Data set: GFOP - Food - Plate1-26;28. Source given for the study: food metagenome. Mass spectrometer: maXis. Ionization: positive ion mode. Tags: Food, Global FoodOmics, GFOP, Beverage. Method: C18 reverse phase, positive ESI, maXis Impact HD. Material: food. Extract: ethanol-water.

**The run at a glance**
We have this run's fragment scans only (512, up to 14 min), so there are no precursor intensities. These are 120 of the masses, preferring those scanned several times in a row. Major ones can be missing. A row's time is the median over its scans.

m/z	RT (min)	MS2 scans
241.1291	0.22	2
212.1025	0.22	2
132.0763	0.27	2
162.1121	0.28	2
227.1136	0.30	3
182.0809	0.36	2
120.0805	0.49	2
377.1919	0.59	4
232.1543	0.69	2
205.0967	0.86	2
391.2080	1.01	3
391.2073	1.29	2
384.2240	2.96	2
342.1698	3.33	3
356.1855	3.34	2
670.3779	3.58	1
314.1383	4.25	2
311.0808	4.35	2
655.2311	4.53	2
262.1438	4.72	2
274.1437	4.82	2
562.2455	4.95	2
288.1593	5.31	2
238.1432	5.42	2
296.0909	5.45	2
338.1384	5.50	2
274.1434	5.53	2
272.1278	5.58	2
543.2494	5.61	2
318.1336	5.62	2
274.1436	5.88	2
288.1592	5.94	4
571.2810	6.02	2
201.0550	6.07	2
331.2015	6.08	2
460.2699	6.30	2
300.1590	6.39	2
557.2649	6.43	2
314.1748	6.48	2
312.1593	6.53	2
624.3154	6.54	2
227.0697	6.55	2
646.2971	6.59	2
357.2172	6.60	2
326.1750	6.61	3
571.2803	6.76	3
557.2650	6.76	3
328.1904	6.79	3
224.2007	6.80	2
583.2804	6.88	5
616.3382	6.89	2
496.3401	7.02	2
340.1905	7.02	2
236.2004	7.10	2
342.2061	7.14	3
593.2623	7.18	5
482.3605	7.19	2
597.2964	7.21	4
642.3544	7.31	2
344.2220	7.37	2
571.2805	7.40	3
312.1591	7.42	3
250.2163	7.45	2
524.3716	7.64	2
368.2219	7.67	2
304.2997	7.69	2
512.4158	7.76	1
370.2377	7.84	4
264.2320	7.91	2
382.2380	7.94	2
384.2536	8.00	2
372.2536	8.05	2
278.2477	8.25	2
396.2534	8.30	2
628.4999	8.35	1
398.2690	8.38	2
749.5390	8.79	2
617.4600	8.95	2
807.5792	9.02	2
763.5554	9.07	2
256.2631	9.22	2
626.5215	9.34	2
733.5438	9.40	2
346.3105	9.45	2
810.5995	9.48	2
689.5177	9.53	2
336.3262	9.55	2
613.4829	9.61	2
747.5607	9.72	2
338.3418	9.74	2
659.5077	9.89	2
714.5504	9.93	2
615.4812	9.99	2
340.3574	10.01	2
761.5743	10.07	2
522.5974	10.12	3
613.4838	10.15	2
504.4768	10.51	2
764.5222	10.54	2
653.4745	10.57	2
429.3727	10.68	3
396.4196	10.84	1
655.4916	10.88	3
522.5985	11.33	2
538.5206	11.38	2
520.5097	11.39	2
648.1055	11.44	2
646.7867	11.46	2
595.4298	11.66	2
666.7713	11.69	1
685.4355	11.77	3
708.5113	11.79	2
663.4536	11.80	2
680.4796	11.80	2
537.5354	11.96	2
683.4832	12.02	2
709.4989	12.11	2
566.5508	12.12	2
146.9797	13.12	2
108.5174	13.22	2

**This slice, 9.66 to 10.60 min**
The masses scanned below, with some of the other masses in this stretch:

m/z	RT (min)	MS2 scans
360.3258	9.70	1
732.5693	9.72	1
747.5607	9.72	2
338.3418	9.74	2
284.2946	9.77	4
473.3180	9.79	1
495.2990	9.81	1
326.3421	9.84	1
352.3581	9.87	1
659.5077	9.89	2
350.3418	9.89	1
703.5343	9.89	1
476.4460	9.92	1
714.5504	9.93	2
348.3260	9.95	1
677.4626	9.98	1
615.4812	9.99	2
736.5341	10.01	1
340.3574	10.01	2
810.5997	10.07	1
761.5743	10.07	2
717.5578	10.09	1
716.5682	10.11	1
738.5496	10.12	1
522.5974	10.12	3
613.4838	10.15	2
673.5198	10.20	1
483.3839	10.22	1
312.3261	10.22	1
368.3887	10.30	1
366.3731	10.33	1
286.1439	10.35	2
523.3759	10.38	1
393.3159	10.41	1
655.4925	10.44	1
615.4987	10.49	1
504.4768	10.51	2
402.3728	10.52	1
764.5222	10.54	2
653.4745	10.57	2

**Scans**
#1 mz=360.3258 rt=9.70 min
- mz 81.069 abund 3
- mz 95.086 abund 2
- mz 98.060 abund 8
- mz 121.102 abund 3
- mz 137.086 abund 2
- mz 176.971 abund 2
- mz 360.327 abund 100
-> Assigned ions: 121.102 C9H13+, 98.060 C5H8NO+, 81.069 C6H9+. A weak lead: FA 20:3 amide of pyrrolidine, C24H41NO, [M+H]+.

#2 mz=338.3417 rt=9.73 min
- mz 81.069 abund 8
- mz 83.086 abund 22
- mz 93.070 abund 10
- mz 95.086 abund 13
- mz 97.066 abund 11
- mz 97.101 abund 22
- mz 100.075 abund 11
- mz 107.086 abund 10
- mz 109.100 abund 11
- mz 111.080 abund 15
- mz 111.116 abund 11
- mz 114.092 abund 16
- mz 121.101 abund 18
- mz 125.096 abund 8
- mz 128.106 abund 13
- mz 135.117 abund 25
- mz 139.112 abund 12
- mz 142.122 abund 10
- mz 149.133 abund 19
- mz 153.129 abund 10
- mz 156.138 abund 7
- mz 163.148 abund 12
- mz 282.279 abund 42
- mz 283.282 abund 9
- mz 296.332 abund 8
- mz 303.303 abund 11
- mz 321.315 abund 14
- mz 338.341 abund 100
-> Likely formula C22H43NO ([M+H]+, ion C22H44NO+).
Possible structures for C22H43NO [M+H]+ (probability):
  N-tert-butyloctadec-9-enamide, CCCCCCCCC=CCCCCCCCC(=O)NC(C)(C)C (12%)
  none of these (88%)

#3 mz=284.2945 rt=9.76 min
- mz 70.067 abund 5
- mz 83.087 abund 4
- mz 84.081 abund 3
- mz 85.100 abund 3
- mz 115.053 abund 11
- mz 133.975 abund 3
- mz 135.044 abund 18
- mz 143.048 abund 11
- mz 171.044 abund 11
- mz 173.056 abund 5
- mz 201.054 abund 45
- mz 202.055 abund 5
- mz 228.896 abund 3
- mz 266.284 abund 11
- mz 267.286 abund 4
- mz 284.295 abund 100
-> Ion formula C18H38NO+; adduct and structure open. A better scan would help confirm this.

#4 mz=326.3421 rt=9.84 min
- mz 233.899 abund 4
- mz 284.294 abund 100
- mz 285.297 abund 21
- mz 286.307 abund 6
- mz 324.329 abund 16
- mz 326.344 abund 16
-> Ion formula C21H44NO+; adduct and structure open. A better scan would help confirm this.

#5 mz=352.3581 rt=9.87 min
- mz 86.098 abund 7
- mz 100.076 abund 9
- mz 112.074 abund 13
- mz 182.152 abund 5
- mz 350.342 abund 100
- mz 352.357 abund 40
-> Best ion formula, uncertain: C23H46NO+. A better scan would help confirm this.

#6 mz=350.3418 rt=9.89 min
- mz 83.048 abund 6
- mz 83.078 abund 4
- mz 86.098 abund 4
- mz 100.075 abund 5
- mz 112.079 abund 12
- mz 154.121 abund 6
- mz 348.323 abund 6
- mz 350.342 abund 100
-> Best ion formula, uncertain: C23H44NO+.

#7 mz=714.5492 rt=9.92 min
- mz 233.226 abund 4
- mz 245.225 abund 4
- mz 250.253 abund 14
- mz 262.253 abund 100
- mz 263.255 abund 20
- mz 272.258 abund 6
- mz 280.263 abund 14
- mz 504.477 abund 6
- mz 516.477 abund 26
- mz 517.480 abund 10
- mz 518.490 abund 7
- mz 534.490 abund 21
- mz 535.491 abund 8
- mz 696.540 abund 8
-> A weak lead: HexCer 34:2;O3, C40H75NO9, [M+H]+.

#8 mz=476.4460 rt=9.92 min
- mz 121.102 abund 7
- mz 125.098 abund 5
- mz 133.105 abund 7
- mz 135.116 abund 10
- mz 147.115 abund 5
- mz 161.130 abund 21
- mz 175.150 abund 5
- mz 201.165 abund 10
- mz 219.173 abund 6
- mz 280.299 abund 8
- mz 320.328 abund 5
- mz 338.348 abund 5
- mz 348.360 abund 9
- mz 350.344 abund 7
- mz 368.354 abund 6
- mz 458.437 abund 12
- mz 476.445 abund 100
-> Best ion formula, uncertain: C31H58NO2+.

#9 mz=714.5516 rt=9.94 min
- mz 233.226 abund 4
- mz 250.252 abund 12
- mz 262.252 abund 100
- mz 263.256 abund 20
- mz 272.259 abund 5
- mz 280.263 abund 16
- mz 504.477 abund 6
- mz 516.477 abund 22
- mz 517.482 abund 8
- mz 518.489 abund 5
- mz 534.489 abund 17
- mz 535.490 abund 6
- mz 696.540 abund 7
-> A weak lead: HexCer 34:2;O3, C40H75NO9, [M+H]+.

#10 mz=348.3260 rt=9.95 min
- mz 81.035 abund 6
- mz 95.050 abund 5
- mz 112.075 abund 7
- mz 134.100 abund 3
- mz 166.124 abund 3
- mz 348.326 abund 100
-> Best ion formula, uncertain: C23H42NO+.

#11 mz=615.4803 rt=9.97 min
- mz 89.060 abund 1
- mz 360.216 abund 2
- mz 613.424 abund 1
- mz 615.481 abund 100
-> Best ion formula, uncertain: C39H65O5+. The selected precursor is its M+2 isotope peak.

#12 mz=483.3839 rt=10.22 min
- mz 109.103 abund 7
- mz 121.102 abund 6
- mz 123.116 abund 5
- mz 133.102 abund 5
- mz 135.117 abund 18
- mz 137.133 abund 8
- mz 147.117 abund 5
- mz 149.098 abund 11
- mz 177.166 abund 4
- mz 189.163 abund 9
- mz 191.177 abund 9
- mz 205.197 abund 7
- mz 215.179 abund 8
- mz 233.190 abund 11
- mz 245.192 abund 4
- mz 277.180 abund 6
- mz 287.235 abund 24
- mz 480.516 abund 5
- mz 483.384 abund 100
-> Fragment formulas: 287.235 C20H31O+, 233.190 C16H25O+, 135.117 C10H15+. Best ion formula, uncertain: C32H51O3+.
Possible structures for C32H50O3 [M+H]+ (probability):
  CC(=O)OC1CCC2(C)C(CCC3(C)C2CCC2C4=C(C(C)C)CCC4(C=O)CCC23C)C1(C)C (13%)
  CC(=O)OC1CCC2(C)C3=CCC4(C)C5CC(C)(C)CCC5(C)CCC4(C)C3C(=O)CC2C1(C)C (8%)
  CC(=CC=O)C1CCC2(C)CCC3(C)C(CCC4C5(C)CCC(OC=O)C(C)(C)C5CCC43C)C12 (5%)
  none of these (74%)

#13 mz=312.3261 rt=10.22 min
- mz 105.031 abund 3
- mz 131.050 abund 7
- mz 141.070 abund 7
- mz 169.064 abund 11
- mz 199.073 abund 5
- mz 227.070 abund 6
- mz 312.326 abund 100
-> Best ion formula, uncertain: C20H42NO+.

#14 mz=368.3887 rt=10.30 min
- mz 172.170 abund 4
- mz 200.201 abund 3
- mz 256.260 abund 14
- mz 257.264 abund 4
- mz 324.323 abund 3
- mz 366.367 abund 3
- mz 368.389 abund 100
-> Ion formula C24H50NO+; adduct and structure open. A better scan would help confirm this.

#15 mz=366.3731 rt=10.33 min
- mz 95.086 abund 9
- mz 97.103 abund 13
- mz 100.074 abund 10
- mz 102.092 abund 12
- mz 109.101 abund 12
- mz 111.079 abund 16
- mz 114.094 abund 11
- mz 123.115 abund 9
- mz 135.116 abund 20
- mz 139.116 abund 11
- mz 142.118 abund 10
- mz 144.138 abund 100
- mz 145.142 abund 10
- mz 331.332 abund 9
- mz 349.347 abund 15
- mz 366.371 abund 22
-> Likely formula C24H47NO ([M+H]+, ion C24H48NO+). A better scan would help confirm this.

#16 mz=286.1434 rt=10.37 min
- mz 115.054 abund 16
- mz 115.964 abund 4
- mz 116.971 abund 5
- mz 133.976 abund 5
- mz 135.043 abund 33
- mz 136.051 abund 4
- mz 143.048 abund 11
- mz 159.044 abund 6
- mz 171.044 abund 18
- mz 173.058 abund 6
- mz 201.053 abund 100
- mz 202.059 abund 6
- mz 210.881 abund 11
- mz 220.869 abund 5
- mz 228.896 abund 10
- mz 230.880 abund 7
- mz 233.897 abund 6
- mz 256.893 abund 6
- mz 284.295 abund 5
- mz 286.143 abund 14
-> Ion formula C17H20NO3+; adduct and structure open. A better scan would help confirm this.

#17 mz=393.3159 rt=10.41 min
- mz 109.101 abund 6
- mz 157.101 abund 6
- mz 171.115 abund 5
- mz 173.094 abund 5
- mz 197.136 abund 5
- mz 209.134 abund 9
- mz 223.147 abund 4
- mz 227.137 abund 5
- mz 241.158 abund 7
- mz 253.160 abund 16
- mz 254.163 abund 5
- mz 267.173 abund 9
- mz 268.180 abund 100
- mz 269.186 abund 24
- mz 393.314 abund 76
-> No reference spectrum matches. Formula candidates: C28H41O+ 0.63. Assuming C28H41O+: assigned product ions: 267.173 C19H23O+, 241.158 C17H21O+.

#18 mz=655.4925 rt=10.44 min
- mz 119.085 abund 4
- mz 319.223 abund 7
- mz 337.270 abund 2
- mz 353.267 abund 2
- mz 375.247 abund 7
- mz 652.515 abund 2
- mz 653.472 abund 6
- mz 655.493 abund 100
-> Likely formula C39H68O6 ([M+Na]+, ion C39H68NaO6+).

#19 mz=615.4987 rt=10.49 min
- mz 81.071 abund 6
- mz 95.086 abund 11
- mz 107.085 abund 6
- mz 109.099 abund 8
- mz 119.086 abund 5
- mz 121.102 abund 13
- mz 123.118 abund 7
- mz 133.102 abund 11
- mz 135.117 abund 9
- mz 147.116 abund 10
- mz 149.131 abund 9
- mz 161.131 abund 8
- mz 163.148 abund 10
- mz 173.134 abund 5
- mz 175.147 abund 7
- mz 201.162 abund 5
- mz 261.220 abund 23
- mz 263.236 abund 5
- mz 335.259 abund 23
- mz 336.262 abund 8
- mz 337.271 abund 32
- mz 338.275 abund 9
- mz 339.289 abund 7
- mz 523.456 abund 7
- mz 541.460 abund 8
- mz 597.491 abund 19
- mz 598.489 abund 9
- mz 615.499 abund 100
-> Likely formula C39H66O5 ([M+H]+, ion C39H67O5+). Class: Glycerolipids.

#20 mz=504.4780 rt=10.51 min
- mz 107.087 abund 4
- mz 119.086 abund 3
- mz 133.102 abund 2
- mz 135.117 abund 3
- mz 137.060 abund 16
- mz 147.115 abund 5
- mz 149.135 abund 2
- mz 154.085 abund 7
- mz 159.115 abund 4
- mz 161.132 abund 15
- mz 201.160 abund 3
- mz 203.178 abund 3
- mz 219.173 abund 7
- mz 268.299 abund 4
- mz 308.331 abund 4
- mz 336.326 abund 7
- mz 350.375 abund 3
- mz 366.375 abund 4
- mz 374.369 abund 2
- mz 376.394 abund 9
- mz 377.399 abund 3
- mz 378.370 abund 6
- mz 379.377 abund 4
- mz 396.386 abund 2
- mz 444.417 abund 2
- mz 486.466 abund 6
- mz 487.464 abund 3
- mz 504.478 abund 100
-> Fragments: 378.370 C25H48NO+, 376.394 C26H50N+, 336.326 C22H42NO+, 219.173 C15H23O+, 161.132 C12H17+, 137.060 C8H9O2+. Best ion formula, uncertain: C33H62NO2+.

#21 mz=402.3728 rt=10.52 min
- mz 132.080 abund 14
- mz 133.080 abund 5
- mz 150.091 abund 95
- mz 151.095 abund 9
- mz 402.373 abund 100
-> Likely formula C27H47NO ([M+H]+, ion C27H48NO+).
Possible structures for C27H47NO [M+H]+ (probability):
  N-octadecyl-3-phenylpropanamide, CCCCCCCCCCCCCCCCCCNC(=O)CCc1ccccc1 (18%)
  CCCCCCCCCCCCCCCCCCNC(=O)c1ccc(CC)cc1 (in silico) (11%)
  none of these (71%)

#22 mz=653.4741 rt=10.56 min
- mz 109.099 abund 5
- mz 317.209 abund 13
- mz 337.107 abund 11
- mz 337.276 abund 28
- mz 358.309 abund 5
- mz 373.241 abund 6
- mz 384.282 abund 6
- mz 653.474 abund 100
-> Best ion formula, uncertain: C41H65O6+. A better scan would help confirm this.

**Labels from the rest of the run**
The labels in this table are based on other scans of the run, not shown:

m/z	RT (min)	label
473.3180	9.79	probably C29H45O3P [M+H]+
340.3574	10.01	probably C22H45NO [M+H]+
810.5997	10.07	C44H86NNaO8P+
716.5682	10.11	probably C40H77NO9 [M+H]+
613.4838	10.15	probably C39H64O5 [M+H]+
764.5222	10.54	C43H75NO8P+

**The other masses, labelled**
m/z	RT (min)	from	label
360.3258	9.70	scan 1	tentatively FA 20:3 amide of pyrrolidine, C24H41NO [M+H]+
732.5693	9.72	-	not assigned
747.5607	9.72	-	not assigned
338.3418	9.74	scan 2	probably C22H43NO [M+H]+
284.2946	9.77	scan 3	probably C18H38NO+
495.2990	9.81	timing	probably [M+Na]+ of the molecule that gives 473.3180 (C29H45O3P)
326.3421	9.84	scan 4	probably C21H44NO+
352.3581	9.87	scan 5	tentatively C23H46NO+
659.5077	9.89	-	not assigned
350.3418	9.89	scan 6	tentatively C23H44NO+
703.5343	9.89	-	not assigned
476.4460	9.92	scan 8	tentatively C31H58NO2+
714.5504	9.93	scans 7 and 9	tentatively HexCer 34:2;O3, C40H75NO9 [M+H]+
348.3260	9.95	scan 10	tentatively C23H42NO+
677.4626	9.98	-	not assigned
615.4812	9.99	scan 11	perhaps an isotope peak of C39H65O5+
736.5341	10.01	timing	probably [M+Na]+ of the molecule that gives 714.5504 (tentatively HexCer 34:2;O3)
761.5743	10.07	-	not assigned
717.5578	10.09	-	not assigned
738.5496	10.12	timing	probably [M+Na]+ of the molecule that gives 716.5682 (C40H77NO9)
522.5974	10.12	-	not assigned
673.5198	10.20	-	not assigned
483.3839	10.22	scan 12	tentatively C32H51O3+
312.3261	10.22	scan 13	tentatively C20H42NO+
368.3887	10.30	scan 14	probably C24H50NO+
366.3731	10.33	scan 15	probably C24H47NO [M+H]+
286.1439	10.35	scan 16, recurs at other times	probably C17H20NO3+ (perhaps background, or a peak's tail)
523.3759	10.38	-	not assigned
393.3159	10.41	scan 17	not assigned
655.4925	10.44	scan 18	probably C39H68O6 [M+Na]+
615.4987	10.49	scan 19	probably C39H66O5 [M+H]+
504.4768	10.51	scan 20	tentatively C33H62NO2+
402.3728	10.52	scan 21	probably C27H47NO [M+H]+
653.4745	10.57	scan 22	tentatively C41H65O6+

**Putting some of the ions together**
- At 9.79 min, 2 masses probably come from one molecule, C29H45O3P: 473.3180 [M+H]+ and 495.2990 [M+Na]+.
- At 9.93 min, 2 masses probably come from one molecule, tentatively HexCer 34:2;O3 (C40H75NO9): 714.5504 [M+H]+ and 736.5341 [M+Na]+.
- At 10.11 min, 2 masses probably come from one molecule, C40H77NO9: 716.5682 [M+H]+ and 738.5496 [M+Na]+.